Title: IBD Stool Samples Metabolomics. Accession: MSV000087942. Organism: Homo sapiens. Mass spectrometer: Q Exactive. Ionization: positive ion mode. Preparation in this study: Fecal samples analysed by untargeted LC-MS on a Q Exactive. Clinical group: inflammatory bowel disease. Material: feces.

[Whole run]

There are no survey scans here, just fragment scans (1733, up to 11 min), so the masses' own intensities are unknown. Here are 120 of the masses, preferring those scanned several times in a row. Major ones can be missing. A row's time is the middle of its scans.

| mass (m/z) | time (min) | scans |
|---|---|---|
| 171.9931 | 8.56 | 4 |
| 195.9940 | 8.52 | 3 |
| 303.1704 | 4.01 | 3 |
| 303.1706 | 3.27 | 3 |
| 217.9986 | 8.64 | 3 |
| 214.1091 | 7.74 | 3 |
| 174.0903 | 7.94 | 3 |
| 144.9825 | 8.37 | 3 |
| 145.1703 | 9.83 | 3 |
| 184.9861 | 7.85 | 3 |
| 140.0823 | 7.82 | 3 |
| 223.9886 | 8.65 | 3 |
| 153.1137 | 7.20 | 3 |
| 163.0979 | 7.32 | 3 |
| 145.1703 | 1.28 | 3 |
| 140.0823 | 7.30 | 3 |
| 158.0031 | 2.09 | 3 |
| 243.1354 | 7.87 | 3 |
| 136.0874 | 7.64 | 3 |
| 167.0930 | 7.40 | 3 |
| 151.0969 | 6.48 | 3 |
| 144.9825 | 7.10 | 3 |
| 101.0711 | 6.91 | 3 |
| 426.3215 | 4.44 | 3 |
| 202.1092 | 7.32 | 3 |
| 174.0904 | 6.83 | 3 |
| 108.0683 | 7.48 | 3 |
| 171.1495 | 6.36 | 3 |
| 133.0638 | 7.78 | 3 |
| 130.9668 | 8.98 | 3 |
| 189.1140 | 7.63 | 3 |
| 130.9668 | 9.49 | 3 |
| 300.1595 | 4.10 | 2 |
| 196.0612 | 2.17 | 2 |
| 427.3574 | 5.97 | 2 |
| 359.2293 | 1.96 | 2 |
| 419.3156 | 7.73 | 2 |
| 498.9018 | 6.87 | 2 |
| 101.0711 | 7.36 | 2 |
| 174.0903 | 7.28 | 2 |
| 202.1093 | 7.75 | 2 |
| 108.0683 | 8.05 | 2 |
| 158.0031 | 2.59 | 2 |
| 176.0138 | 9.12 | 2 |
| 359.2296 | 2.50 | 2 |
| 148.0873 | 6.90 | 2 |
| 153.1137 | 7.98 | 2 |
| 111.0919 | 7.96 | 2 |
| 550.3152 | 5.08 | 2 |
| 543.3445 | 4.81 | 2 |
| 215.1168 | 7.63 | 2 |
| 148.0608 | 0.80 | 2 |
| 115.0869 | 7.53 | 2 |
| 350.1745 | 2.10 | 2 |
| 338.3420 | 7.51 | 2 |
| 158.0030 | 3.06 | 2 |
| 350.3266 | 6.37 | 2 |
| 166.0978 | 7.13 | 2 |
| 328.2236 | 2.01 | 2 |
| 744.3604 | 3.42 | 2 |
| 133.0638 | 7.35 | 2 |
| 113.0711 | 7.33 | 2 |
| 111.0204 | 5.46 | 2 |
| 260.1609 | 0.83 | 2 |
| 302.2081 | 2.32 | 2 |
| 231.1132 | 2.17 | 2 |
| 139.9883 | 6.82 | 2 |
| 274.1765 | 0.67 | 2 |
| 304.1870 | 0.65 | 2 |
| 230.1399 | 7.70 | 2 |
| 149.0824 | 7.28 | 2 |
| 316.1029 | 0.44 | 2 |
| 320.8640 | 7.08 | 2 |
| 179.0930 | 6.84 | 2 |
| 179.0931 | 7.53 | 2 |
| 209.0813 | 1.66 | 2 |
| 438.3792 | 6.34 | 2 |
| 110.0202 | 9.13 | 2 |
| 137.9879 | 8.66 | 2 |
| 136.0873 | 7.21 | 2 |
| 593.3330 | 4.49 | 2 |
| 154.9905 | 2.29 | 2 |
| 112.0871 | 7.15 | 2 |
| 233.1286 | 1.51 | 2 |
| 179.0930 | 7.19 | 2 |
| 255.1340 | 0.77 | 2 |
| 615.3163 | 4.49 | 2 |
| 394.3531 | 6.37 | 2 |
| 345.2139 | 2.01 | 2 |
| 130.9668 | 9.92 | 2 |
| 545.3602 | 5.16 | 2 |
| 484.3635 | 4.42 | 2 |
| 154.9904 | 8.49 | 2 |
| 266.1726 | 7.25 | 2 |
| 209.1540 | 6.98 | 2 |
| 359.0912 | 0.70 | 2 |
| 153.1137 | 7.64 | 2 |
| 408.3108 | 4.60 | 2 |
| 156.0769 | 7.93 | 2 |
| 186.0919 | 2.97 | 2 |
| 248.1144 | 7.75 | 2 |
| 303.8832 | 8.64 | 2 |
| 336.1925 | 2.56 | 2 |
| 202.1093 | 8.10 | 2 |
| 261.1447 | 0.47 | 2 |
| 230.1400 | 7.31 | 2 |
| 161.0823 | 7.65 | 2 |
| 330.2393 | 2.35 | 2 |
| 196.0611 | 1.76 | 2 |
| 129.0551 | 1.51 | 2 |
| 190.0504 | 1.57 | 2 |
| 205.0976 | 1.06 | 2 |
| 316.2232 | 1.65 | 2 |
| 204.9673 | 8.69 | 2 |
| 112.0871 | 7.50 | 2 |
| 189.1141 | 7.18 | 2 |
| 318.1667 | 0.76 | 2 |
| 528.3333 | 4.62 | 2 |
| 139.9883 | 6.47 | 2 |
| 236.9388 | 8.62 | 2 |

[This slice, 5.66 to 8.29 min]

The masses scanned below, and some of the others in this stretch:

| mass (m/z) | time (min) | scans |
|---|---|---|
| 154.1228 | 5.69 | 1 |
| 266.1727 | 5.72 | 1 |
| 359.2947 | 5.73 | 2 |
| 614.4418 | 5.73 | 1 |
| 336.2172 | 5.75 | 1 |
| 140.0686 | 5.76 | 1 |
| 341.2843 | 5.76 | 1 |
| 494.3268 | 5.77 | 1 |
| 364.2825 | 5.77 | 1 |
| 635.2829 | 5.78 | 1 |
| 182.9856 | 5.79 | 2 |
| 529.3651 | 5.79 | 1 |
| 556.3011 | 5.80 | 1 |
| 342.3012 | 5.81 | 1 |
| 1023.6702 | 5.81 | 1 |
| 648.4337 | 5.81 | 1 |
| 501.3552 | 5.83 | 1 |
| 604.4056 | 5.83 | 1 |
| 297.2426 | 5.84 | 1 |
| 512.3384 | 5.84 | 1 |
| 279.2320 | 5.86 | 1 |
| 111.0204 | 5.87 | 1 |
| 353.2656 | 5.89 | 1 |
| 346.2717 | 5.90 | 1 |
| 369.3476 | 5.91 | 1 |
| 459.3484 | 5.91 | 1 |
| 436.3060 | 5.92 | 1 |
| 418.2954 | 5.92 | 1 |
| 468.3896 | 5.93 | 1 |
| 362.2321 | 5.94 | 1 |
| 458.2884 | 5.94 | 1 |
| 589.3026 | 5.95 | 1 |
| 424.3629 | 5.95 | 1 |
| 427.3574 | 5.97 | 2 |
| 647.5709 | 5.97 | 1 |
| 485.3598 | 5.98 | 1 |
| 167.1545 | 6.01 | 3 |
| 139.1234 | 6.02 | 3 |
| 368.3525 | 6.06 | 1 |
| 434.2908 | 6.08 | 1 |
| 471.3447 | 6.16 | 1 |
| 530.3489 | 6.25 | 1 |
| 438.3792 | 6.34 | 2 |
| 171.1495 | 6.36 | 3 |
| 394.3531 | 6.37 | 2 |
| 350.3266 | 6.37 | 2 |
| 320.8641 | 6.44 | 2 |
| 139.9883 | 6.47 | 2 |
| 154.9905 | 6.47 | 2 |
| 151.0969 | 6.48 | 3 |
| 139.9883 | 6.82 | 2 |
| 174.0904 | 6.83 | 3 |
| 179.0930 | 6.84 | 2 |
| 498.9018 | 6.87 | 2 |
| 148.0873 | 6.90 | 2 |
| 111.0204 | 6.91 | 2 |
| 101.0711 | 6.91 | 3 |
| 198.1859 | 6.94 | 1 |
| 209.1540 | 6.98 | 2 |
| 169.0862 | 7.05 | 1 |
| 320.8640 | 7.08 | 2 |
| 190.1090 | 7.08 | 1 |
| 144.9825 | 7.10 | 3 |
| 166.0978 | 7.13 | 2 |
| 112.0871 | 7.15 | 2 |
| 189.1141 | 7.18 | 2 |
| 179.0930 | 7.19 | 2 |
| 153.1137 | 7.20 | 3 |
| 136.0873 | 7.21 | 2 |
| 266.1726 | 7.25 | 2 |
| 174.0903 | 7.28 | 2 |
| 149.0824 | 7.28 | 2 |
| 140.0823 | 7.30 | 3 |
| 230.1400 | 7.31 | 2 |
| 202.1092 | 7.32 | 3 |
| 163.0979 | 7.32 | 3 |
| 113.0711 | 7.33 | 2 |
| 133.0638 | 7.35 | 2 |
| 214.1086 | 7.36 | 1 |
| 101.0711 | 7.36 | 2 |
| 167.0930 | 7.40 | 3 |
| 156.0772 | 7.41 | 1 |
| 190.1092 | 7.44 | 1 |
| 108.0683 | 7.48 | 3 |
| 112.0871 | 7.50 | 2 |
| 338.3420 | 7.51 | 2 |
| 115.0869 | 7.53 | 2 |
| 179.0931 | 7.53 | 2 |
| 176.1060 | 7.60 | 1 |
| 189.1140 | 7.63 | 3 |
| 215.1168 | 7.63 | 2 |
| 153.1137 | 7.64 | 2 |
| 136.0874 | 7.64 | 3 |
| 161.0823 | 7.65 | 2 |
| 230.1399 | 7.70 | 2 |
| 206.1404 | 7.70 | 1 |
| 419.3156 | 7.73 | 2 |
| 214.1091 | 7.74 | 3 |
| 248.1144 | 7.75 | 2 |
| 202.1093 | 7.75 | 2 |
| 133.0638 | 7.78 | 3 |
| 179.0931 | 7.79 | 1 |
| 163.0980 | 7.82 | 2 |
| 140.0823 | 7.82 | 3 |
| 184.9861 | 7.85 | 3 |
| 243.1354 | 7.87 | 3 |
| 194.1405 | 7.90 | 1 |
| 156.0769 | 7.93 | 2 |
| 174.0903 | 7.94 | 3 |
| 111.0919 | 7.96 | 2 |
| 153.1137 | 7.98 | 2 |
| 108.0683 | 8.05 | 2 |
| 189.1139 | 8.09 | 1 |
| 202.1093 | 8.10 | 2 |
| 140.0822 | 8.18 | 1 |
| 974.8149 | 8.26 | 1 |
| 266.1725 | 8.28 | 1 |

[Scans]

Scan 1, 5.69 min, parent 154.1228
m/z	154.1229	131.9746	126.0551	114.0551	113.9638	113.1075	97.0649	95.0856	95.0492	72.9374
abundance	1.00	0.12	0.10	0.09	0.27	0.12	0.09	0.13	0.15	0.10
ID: C9H16NO+; most likely C9H15NO as [M+H]+. No structure assigned.

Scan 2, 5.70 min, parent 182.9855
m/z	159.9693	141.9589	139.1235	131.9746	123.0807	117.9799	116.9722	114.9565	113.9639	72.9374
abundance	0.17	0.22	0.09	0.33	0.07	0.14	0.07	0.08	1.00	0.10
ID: Likely inorganic or metal-containing ion. (p = 0.80)

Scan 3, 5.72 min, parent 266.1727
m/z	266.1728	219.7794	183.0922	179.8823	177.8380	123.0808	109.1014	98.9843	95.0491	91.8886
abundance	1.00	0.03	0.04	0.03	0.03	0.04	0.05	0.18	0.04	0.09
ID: Fragments with one fitting formula: 109.1014 C8H13+.

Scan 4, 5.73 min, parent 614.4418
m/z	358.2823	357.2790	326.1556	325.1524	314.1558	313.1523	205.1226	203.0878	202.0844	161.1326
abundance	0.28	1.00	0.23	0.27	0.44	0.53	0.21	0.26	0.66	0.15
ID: Ion formula probably C37H60NO6+. (p = 0.56).
Peak formulas, by exact mass:
- 161.1326 = C12H17+
- 205.1226 = C13H17O2+
- 313.1523 = C15H23NO6+•
- 325.1524 = C16H23NO6+•
- 357.2790 = C24H37O2+

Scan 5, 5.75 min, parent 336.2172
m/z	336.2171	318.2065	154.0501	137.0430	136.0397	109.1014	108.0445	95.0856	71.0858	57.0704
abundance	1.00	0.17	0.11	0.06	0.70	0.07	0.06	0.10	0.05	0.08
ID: Tentatively 5-(dodecanoylamino)-2-hydroxybenzoic acid, CCCCCCCCCCCC(=O)Nc1ccc(O)c(C(=O)O)c1 or a related isomer (C19H29NO4, [M+H]+). (p = 0.64). Likely class: Benzene and substituted derivatives.
Peak formulas, by exact mass:
- 57.0704 = C4H9+
- 71.0858 = C5H11+
- 95.0856 = C7H11+
- 108.0445 = C6H6NO+
- 109.1014 = C8H13+
- 136.0397 = C7H6NO2+
- 154.0501 = C7H8NO3+
- 318.2065 = C19H28NO3+ (loss of H2O)
- 336.2171 = C19H30NO4+ (precursor)

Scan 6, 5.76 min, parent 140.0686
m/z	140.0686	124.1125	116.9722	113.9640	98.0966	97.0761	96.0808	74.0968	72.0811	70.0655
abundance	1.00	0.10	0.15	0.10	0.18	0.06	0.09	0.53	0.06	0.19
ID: Fragments with one fitting formula: 72.0811 C4H10N+, 70.0655 C4H8N+. Possible markers: 70.0655 (proline immonium).

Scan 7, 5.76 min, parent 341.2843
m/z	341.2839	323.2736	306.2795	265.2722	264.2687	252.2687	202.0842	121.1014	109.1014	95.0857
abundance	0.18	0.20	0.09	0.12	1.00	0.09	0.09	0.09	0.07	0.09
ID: Ion formula probably C24H37O+. A better scan would help confirm this. Some main peaks are unassigned, so the spectrum may be mixed.

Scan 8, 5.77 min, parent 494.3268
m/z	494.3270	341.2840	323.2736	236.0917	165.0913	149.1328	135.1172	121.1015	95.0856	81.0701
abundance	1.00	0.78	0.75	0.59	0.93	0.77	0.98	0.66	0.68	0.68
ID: Level 3: related to the [M+H]+ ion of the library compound, CC(CCC(=O)O)C1CCC2C3CCC4CC(Nc5cc(C(=O)O)ccc5O)CCC4(C)C3CCC12C, with -H2O (-18.0106 Da). That gives C31H44NO4+. The link is tentative.
Peak formulas, by exact mass:
- 81.0701 = C6H9+
- 95.0856 = C7H11+
- 121.1015 = C9H13+
- 135.1172 = C10H15+
- 149.1328 = C11H17+
- 323.2736 = C24H35+
- 341.2840 = C24H37O+
- 494.3270 = C31H44NO4+ (precursor)

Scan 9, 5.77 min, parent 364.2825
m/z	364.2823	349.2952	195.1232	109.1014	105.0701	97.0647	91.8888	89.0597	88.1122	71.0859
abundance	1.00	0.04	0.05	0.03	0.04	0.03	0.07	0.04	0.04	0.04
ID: Ion formula C20H39NNaO3+; adduct and structure open. Another ion of the same compound would help confirm this. (p = 0.98).
Peak formulas, by exact mass:
- 71.0859 = C5H11+
- 88.1122 = C5H14N+
- 97.0647 = C6H9O+
- 105.0701 = C8H9+
- 109.1014 = C8H13+
- 364.2823 = C20H39NNaO3+ (precursor)

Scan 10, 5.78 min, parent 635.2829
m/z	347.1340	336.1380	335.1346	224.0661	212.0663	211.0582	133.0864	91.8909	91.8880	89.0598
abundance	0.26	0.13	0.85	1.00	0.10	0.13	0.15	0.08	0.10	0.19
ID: Fragments with one fitting formula: 133.0864 C6H13O3+, 89.0598 C4H9O2+. Possible markers: 89.0598 (polyethylene glycol unit).

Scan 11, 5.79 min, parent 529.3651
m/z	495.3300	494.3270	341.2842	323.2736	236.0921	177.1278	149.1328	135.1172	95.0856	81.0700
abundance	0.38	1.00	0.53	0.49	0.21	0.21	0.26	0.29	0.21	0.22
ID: C31H49N2O5+; most likely C31H45NO5 as [M+NH4]+. No structure assigned. (p = 0.92). Likely class: Steroids and steroid derivatives.
Structure candidates for C31H45NO5 [M+NH4]+, most likely first:
- CC(CCC(=O)Nc1ccc(O)c(C(=O)O)c1)C1CCC2C3CCC4CC(O)CCC4(C)C3CCC12C (in silico) (0.15)
- CC(CCC(=O)Nc1ccc(O)c(C(=O)O)c1)C1CCC2C3C(O)CC4CCCCC4(C)C3CCC12C (0.06)
- other (0.79)
Peak formulas, by exact mass:
- 81.0700 = C6H9+
- 95.0856 = C7H11+
- 135.1172 = C10H15+
- 149.1328 = C11H17+
- 177.1278 = C12H17O+
- 236.0921 = C12H14NO4+
- 323.2736 = C24H35+
- 341.2842 = C24H37O+
- 494.3270 = C31H44NO4+ (loss of H2O + NH3)

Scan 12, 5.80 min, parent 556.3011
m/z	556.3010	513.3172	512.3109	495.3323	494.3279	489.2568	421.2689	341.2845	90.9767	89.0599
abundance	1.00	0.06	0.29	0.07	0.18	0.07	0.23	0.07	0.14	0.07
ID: Comes out with scan 11, and together they fit one molecule, C31H45NO5, as [M+NH4]+ there and [M+2Na-H]+ here. From this scan alone: Losses from the precursor: CO2 to 512.3109. Fragments with one fitting formula: 89.0599 C4H9O2+. Possible markers: 89.0599 (polyethylene glycol unit).

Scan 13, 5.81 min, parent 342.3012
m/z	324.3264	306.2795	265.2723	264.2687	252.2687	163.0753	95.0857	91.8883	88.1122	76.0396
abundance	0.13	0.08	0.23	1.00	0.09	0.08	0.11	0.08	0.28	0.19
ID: Probably Cer 20:1;O2, C20H39NO3, as [M+H]+. (p = 0.78).
Peak formulas, by exact mass:
- 76.0396 = C2H6NO2+
- 88.1122 = C5H14N+
- 95.0857 = C7H11+
- 252.2687 = C17H34N+ (loss of C3H6O3)
- 264.2687 = C18H34N+ (loss of C2H6O3)
- 306.2795 = C20H36NO+ (loss of 2 H2O)

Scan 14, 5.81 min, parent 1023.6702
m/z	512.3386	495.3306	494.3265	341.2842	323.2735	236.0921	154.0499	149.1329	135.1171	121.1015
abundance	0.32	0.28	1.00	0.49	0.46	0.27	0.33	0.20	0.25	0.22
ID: Appears at about the same time as scan 11, and the two masses fit one molecule, C31H45NO5, as [M+NH4]+ there and [2M+H]+ here. The ion is then C62H91N2O10+.
Peak formulas, by exact mass:
- 121.1015 = C9H13+
- 135.1171 = C10H15+
- 149.1329 = C11H17+
- 154.0499 = C7H8NO3+
- 236.0921 = C12H14NO4+
- 323.2735 = C24H35+
- 341.2842 = C24H37O+
- 494.3265 = C31H44NO4+
- 512.3386 = C31H46NO5+

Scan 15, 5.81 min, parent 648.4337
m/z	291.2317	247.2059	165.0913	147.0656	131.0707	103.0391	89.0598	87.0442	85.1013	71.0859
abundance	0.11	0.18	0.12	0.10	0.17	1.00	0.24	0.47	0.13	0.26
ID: C33H62NO11+; most likely C33H58O11 as [M+NH4]+. No structure assigned. (p = 0.96).
Structure candidates for C33H58O11 [M+NH4]+, most likely first:
- CCCCCCCCCc1ccc(OCCOCCOCCOCCOCCOCCOCCOCCOCC(=O)O)cc1 (in silico) (0.11)
- CCC(C)CCC(CC)c1ccc(OCCOCCOCCOCCOCCOCCOCCOCCOCC(=O)O)cc1 (0.05)
- other (0.84)
Peak formulas, by exact mass:
- 71.0859 = C5H11+
- 85.1013 = C6H13+
- 87.0442 = C4H7O2+
- 89.0598 = C4H9O2+
- 103.0391 = C4H7O3+
- 131.0707 = C6H11O3+
- 147.0656 = C6H11O4+
- 165.0913 = C10H13O2+
- 247.2059 = C17H27O+
- 291.2317 = C19H31O2+

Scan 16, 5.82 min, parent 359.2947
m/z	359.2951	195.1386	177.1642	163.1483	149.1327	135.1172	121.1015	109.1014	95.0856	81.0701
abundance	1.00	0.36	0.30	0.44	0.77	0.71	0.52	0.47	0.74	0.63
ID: Ion formula C24H39O2+; adduct and structure open. (p = 1.00). Likely class: Steroids and steroid derivatives.
Peak formulas, by exact mass:
- 81.0701 = C6H9+
- 95.0856 = C7H11+
- 109.1014 = C8H13+
- 121.1015 = C9H13+
- 135.1172 = C10H15+
- 149.1327 = C11H17+
- 163.1483 = C12H19+
- 177.1642 = C13H21+
- 195.1386 = C12H19O2+
- 359.2951 = C24H39O2+ (precursor)

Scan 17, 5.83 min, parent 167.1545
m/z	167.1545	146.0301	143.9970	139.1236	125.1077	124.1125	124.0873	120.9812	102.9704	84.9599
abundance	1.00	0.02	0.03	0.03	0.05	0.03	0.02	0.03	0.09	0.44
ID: Ion formula probably C10H19N2+. The call may need more than this one scan.

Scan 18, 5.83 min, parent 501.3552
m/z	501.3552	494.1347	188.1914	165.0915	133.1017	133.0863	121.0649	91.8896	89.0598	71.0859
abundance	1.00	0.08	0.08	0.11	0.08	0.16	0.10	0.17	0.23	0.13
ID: Ion formula probably C29H50NaO5+. Another ion of the same compound would help confirm this.

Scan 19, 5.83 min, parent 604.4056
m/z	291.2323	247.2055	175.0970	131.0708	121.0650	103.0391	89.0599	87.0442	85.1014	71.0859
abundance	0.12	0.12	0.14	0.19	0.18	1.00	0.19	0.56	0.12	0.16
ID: C31H58NO10+; most likely C31H54O10 as [M+NH4]+. No structure assigned. (p = 0.95). Likely class: Phenol ethers.
Structure candidates for C31H54O10 [M+NH4]+, most likely first:
- CCCCCCCCCc1ccc(OCCOCCOCCOCCOCCOCCOCCOCC(=O)O)cc1 (0.50)
- CCC(C)CCC(CC)c1ccc(OCCOCCOCCOCCOCCOCCOCCOCC(=O)O)cc1 (0.07)
- other (0.43)
Peak formulas, by exact mass:
- 71.0859 = C5H11+
- 85.1014 = C6H13+
- 87.0442 = C4H7O2+
- 89.0599 = C4H9O2+
- 103.0391 = C4H7O3+
- 121.0650 = C8H9O+
- 131.0708 = C6H11O3+
- 175.0970 = C8H15O4+
- 247.2055 = C17H27O+
- 291.2323 = C19H31O2+

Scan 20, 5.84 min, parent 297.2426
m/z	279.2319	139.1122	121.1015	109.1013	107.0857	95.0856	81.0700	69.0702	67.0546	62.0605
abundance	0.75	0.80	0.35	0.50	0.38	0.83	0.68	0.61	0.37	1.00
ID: Ion formula C18H33O3+; adduct and structure open. (p = 1.00). Likely class: Fatty Acyls.
Peak formulas, by exact mass:
- 67.0546 = C5H7+
- 69.0702 = C5H9+
- 81.0700 = C6H9+
- 95.0856 = C7H11+
- 107.0857 = C8H11+
- 109.1013 = C8H13+
- 121.1015 = C9H13+
- 139.1122 = C9H15O+
- 279.2319 = C18H31O2+ (loss of H2O)

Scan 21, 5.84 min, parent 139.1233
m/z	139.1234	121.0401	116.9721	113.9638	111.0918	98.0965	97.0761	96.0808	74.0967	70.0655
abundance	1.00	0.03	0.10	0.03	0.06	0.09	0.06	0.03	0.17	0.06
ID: Ion formula probably C8H15N2+. A better scan would help confirm this. (p = 0.72).
Peak formulas, by exact mass:
- 70.0655 = C4H8N+ (loss of C4H7N)
- 74.0967 = C4H12N+ (loss of C4H3N)
- 96.0808 = C6H10N+ (loss of C2H5N)
- 97.0761 = C5H9N2+ (loss of C3H6)
- 98.0965 = C6H12N+ (loss of C2H3N)
- 111.0918 = C6H11N2+ (loss of C2H4)
- 139.1234 = C8H15N2+ (precursor)

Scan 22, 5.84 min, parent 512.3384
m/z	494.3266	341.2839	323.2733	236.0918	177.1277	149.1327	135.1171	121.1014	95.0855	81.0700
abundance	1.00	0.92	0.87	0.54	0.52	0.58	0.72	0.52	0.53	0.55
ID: Appears at about the same time as scan 11, and together they fit one molecule, C31H45NO5, as [M+NH4]+ there and [M+H]+ here. That would make the ion C31H46NO5+.
Peak formulas, by exact mass:
- 81.0700 = C6H9+
- 95.0855 = C7H11+
- 121.1014 = C9H13+
- 135.1171 = C10H15+
- 149.1327 = C11H17+
- 177.1277 = C12H17O+
- 236.0918 = C12H14NO4+
- 323.2733 = C24H35+
- 341.2839 = C24H37O+
- 494.3266 = C31H44NO4+ (loss of H2O)

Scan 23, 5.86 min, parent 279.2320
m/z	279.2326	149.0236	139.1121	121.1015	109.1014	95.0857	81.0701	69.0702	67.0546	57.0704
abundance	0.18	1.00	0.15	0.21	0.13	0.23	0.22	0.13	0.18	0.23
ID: Ion formula C18H31O2+; adduct and structure open. (p = 0.98). Likely class: Fatty Acyls. A better scan would help confirm this.
Peak formulas, by exact mass:
- 57.0704 = C4H9+
- 67.0546 = C5H7+
- 69.0702 = C5H9+
- 81.0701 = C6H9+
- 95.0857 = C7H11+
- 109.1014 = C8H13+
- 121.1015 = C9H13+
- 139.1121 = C9H15O+
- 279.2326 = C18H31O2+ (precursor)

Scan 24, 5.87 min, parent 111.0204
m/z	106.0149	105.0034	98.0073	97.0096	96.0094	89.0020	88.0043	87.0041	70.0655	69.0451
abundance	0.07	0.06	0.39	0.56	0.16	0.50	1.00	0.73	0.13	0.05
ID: Unknown.

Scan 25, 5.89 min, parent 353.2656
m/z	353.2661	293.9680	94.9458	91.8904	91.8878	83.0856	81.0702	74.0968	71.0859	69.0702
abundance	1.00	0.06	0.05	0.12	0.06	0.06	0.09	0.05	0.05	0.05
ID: Ion formula probably C19H38NaO4+. Another ion of the same compound would help confirm this.

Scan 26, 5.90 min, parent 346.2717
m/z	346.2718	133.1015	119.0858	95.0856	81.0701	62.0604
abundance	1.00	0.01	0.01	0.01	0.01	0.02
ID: A weak lead: NAE 18:2, C20H37NO2, [M+Na]+. Another ion of the same compound would help confirm this. (p = 0.64).
Peak formulas, by exact mass:
- 62.0604 = C2H8NO+
- 81.0701 = C6H9+
- 95.0856 = C7H11+
- 119.0858 = C9H11+
- 133.1015 = C10H13+
- 346.2718 = C20H37NNaO2+ (precursor)

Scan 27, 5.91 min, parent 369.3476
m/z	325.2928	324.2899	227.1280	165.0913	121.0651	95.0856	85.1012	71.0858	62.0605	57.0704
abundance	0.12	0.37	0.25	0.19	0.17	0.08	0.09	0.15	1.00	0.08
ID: Ion formula probably C22H45N2O2+. (p = 0.58).
Peak formulas, by exact mass:
- 57.0704 = C4H9+
- 62.0605 = C2H8NO+
- 71.0858 = C5H11+
- 85.1012 = C6H13+
- 95.0856 = C7H11+
- 121.0651 = C8H9O+
- 165.0913 = C10H13O2+
- 324.2899 = C20H38NO2+ (loss of C2H7N)

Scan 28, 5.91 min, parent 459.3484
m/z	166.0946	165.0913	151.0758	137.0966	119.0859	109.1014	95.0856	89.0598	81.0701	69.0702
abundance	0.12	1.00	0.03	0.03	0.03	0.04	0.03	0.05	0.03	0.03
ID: Ion formula probably C29H47O4+. (p = 0.85). Likely class: Prenol lipids.
Peak formulas, by exact mass:
- 165.0913 = C10H13O2+

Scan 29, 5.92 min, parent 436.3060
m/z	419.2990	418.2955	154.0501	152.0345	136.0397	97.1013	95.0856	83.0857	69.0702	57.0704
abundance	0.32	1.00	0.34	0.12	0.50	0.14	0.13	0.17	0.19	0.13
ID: Ion formula C25H42NO5+; adduct and structure open. (p = 1.00). Likely class: Benzene and substituted derivatives.
Peak formulas, by exact mass:
- 57.0704 = C4H9+
- 69.0702 = C5H9+
- 83.0857 = C6H11+
- 95.0856 = C7H11+
- 97.1013 = C7H13+
- 136.0397 = C7H6NO2+
- 152.0345 = C7H6NO3+
- 154.0501 = C7H8NO3+
- 418.2955 = C25H40NO4+ (loss of H2O)

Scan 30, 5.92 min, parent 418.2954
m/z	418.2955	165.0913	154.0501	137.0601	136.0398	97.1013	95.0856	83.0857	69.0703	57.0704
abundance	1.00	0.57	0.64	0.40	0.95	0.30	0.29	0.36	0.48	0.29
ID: Ion formula C25H40NO4+; adduct and structure open. (p = 1.00). Likely class: Benzene and substituted derivatives.
Peak formulas, by exact mass:
- 57.0704 = C4H9+
- 69.0703 = C5H9+
- 83.0857 = C6H11+
- 95.0856 = C7H11+
- 97.1013 = C7H13+
- 136.0398 = C7H6NO2+
- 137.0601 = C8H9O2+
- 154.0501 = C7H8NO3+
- 165.0913 = C10H13O2+
- 418.2955 = C25H40NO4+ (precursor)

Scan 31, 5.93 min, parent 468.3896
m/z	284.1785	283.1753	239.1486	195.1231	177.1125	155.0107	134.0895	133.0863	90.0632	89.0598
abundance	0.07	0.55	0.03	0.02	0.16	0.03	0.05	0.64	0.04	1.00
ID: C24H54NO7+; most likely C24H50O7 as [M+NH4]+. No structure assigned. (p = 0.84). Likely class: Organooxygen compounds.
Structure candidates for C24H50O7 [M+NH4]+, most likely first:
- Hexaethylene glycol monododecyl ether, CCCCCCCCCCCCOCCOCCOCCOCCOCCOCCO (0.38)
- CCCCCCCCCCC(C)OCCOCCOCCOCCOCCOCCO (in silico) (0.05)
- other (0.57)
Peak formulas, by exact mass:
- 283.1753 = C12H27O7+

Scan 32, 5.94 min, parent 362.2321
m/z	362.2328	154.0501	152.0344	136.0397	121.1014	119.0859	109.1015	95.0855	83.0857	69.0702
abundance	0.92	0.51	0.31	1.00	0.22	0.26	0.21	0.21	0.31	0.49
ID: Ion formula probably C21H32NO4+. (p = 0.53).
Peak formulas, by exact mass:
- 69.0702 = C5H9+
- 83.0857 = C6H11+
- 95.0855 = C7H11+
- 109.1015 = C8H13+
- 119.0859 = C9H11+
- 121.1014 = C9H13+
- 136.0397 = C7H6NO2+
- 152.0344 = C7H6NO3+
- 154.0501 = C7H8NO3+
- 362.2328 = C21H32NO4+ (precursor)

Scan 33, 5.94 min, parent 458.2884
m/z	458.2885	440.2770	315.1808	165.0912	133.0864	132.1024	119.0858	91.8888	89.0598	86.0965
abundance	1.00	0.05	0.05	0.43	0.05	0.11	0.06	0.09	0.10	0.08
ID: C25H41NNaO5+; most likely C25H41NO5 as [M+Na]+. No structure assigned. (p = 0.92). Likely class: Benzene and substituted derivatives. Another ion of the same compound would help confirm this.
Peak formulas, by exact mass:
- 86.0965 = C5H12N+
- 119.0858 = C9H11+
- 132.1024 = C6H14NO2+
- 165.0912 = C10H13O2+
- 315.1808 = C17H26NNaO3+•
- 440.2770 = C25H39NNaO4+ (loss of H2O)
- 458.2885 = C25H41NNaO5+ (precursor)

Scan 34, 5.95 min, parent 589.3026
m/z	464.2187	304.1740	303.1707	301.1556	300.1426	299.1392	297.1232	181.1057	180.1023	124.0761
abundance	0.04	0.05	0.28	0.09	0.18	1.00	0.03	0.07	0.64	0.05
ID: Tentatively C=CC1=C(C)C(Cc2[nH]c(Cc3[nH]c(C=C4NC(=O)C(C)=C4CC)c(C)c3CCC(=O)O)c(CCC(=O)O)c2C)NC1=O or a related isomer (C33H40N4O6, [M+H]+). (p = 0.51). Likely class: Tetrapyrroles and derivatives.
Peak formulas, by exact mass:
- 124.0761 = C7H10NO+
- 180.1023 = C10H14NO2+
- 299.1392 = C17H19N2O3+
- 301.1556 = C17H21N2O3+
- 303.1707 = C17H23N2O3+

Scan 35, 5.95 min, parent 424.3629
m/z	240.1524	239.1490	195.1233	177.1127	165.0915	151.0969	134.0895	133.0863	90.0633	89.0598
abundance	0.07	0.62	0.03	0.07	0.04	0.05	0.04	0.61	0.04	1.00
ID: [M+NH4]+ of C22H46O6; probably Laureth-5, CCCCCCCCCCCCOCCOCCOCCOCCOCCO or a near isomer. (p = 0.78). Likely class: Organooxygen compounds.
Structure candidates for C22H46O6 [M+NH4]+, most likely first:
- Laureth-5, CCCCCCCCCCCCOCCOCCOCCOCCOCCO (0.49)
- CCCCCCCCCCC(C)OCCOCCOCCOCCOCCO (0.17)
- CCCCCCCCCC(CC)OCCOCCOCCOCCOCCO (0.09)
- CCCCCCCC(CCCC)OCCOCCOCCOCCOCCO (0.04)
- other (0.21)
Peak formulas, by exact mass:
- 151.0969 = C6H15O4+
- 239.1490 = C10H23O6+

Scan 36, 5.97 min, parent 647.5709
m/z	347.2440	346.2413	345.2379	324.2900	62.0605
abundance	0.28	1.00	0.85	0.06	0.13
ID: Ion formula probably C40H75N2O4+.

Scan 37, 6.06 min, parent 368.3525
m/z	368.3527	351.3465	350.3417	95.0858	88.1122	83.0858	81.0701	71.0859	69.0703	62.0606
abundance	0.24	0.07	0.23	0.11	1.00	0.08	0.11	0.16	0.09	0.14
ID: C23H46NO2+; most likely C23H45NO2 as [M+H]+. No structure assigned. (p = 0.90).
Peak formulas, by exact mass:
- 62.0606 = C2H8NO+
- 69.0703 = C5H9+
- 71.0859 = C5H11+
- 81.0701 = C6H9+
- 83.0858 = C6H11+
- 88.1122 = C5H14N+
- 95.0858 = C7H11+
- 350.3417 = C23H44NO+ (loss of H2O)
- 368.3527 = C23H46NO2+ (precursor)

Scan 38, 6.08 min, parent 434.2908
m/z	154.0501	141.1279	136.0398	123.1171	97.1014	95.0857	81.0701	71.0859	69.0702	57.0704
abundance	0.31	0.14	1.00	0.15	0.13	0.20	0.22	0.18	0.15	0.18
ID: Ion formula C25H40NO5+; adduct and structure open. (p = 1.00). Likely class: Benzene and substituted derivatives.
Peak formulas, by exact mass:
- 57.0704 = C4H9+
- 69.0702 = C5H9+
- 71.0859 = C5H11+
- 81.0701 = C6H9+
- 95.0857 = C7H11+
- 97.1014 = C7H13+
- 123.1171 = C9H15+
- 136.0398 = C7H6NO2+
- 141.1279 = C9H17O+
- 154.0501 = C7H8NO3+

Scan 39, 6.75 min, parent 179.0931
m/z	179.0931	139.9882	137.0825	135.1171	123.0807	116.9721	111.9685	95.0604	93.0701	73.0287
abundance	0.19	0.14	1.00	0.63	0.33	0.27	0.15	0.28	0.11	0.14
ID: Ion formula probably C8H11N4O+.

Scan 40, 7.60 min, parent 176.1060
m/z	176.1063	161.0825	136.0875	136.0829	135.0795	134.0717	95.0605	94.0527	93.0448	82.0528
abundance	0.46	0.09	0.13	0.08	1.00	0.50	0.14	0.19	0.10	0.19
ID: Fragments with one fitting formula: 161.0825 C8H9N4+, 136.0875 C7H10N3+, 134.0717 C7H8N3+.

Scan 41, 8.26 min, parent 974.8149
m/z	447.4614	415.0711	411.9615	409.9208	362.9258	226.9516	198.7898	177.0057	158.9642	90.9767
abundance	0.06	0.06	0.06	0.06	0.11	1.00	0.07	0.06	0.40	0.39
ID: Likely salt cluster ion. (p = 0.88)

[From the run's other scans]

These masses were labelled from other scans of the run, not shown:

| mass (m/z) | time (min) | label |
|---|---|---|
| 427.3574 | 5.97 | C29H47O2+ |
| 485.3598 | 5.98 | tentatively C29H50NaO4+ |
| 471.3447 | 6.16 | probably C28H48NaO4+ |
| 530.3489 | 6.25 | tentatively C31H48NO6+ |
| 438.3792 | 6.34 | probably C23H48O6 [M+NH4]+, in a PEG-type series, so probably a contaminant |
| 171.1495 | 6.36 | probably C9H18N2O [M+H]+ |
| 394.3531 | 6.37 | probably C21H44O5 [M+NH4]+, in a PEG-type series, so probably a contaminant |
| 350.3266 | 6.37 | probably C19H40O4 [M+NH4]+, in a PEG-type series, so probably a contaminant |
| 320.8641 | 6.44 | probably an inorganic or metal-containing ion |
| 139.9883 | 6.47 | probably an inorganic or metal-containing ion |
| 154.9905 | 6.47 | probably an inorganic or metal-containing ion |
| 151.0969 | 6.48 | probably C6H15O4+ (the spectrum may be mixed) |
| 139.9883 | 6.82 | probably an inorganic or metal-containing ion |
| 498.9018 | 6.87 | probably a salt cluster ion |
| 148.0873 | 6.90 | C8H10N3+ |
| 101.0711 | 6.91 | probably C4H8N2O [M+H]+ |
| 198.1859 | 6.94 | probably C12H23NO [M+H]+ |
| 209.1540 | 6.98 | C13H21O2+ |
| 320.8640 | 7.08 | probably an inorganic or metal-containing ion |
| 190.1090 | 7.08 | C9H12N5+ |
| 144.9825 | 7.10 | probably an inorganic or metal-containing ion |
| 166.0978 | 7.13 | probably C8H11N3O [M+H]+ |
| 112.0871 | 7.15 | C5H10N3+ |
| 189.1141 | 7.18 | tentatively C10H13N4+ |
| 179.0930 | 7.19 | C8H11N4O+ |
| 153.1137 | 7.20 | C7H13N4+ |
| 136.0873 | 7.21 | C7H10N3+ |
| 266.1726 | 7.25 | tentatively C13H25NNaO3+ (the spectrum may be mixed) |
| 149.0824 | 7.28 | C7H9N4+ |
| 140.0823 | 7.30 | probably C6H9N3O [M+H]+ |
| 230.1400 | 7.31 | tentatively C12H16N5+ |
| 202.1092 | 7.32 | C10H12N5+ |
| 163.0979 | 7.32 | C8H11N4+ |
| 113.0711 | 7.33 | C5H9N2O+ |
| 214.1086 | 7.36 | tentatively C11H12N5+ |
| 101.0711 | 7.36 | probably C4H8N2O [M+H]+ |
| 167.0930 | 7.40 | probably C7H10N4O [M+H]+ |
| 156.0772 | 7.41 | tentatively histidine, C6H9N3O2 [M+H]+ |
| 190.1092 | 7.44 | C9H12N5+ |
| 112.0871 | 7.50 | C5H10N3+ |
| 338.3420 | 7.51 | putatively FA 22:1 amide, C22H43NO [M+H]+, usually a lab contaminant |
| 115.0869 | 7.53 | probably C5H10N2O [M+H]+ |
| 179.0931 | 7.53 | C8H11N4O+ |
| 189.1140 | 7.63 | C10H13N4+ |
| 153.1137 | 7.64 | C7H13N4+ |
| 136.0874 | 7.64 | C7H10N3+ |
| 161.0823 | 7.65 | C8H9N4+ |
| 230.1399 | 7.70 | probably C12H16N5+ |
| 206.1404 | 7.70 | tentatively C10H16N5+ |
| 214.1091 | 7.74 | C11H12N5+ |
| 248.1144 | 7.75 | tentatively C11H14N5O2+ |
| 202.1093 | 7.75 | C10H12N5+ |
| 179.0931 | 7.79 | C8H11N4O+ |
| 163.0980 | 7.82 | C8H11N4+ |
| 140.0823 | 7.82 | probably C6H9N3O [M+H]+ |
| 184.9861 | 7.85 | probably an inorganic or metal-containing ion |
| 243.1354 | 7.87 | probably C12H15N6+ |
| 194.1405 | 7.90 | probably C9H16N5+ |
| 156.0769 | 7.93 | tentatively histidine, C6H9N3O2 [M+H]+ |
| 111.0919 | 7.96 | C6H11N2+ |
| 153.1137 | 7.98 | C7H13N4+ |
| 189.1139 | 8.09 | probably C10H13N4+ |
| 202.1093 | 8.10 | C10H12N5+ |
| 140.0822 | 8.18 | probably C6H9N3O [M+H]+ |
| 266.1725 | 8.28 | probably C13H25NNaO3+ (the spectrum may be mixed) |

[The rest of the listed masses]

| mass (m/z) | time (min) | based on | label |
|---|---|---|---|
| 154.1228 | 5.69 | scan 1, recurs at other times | probably C9H15NO [M+H]+ (perhaps background, or a peak's tail) |
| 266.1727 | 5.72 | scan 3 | unknown |
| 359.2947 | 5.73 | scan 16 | C24H39O2+ |
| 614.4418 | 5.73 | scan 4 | tentatively C37H60NO6+ |
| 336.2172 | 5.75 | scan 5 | tentatively 5-(dodecanoylamino)-2-hydroxybenzoic acid or an isomer, C19H29NO4 [M+H]+ |
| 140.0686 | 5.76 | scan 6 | unknown |
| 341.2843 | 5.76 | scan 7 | tentatively C24H37O+ (the spectrum may be mixed) |
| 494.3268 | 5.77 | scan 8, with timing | probably [M+H-H2O]+ of the molecule that gives 529.3651 (C31H45NO5) |
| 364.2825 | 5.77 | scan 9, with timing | probably [M+Na]+ of the molecule that gives 342.3012 (likely Cer 20:1;O2) |
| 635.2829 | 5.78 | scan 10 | unknown |
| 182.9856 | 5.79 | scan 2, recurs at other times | probably an inorganic or metal-containing ion (perhaps background, or a peak's tail) |
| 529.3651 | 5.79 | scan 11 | probably C31H45NO5 [M+NH4]+ |
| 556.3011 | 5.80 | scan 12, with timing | probably [M+2Na-H]+ of the molecule that gives 529.3651 (C31H45NO5) |
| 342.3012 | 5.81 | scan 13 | likely Cer 20:1;O2, C20H39NO3 [M+H]+ |
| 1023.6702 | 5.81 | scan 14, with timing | probably [2M+H]+ of the molecule that gives 529.3651 (C31H45NO5) |
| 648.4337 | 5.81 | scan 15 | probably C33H58O11 [M+NH4]+ |
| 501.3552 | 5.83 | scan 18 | tentatively C29H50NaO5+ |
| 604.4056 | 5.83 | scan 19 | probably C31H54O10 [M+NH4]+ |
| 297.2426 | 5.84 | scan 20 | C18H33O3+ |
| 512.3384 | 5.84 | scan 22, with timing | probably [M+H]+ of the molecule that gives 529.3651 (C31H45NO5) |
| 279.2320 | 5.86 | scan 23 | probably C18H31O2+ |
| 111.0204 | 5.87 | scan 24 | unknown |
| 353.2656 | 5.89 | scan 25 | tentatively C19H38NaO4+ |
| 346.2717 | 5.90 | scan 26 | tentatively NAE 18:2, C20H37NO2 [M+Na]+ |
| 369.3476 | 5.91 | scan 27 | tentatively C22H45N2O2+ |
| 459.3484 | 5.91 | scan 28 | tentatively C29H47O4+ |
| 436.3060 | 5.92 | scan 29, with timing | probably [M+H]+ of the molecule that gives 458.2884 (C25H41NO5) |
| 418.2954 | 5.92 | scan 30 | C25H40NO4+ |
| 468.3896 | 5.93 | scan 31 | probably C24H50O7 [M+NH4]+ |
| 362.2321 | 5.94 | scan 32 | tentatively C21H32NO4+ |
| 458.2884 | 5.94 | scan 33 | probably C25H41NO5 [M+Na]+ |
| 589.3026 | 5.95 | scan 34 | tentatively C=CC1=C(C)C(Cc2[nH]c(Cc3[nH]c(C=C4NC(=O)C(C)=C4CC)c(C)c3CCC(=O)O)c(CCC(=O)O)c2C)NC1=O or an isomer, C33H40N4O6 [M+H]+ |
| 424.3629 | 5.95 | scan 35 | likely Laureth-5 or an isomer, C22H46O6 [M+NH4]+, usually a lab contaminant |
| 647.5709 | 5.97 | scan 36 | tentatively C40H75N2O4+ |
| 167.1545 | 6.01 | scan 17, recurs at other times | tentatively C10H19N2+ (perhaps background, or a peak's tail) |
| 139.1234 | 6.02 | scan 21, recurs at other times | tentatively C8H15N2+ (perhaps background, or a peak's tail) |
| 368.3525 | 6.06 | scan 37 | probably C23H45NO2 [M+H]+ |
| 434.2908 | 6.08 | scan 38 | C25H40NO5+ |
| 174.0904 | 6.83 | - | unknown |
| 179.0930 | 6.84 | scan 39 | tentatively C8H11N4O+ |
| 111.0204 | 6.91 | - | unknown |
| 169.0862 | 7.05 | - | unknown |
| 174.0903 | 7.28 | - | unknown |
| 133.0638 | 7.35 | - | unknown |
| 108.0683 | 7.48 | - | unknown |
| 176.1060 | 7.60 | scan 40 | unknown |
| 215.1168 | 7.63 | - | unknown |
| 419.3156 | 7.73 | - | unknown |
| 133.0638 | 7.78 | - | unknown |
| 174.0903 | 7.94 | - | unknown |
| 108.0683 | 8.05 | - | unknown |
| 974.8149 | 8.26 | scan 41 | probably a salt cluster ion |

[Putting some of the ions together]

- At 5.79 min, 5 masses probably come from one molecule, C31H45NO5: 529.3651 [M+NH4]+, 512.3384 [M+H]+, 494.3268 [M+H-H2O]+, 556.3011 [M+2Na-H]+ and 1023.6702 [2M+H]+.
- At 5.81 min, 2 masses probably come from one molecule, likely Cer 20:1;O2 (C20H39NO3): 342.3012 [M+H]+ and 364.2825 [M+Na]+.
- At 5.94 min, 2 masses probably come from one molecule, C25H41NO5: 458.2884 [M+Na]+ and 436.3060 [M+H]+.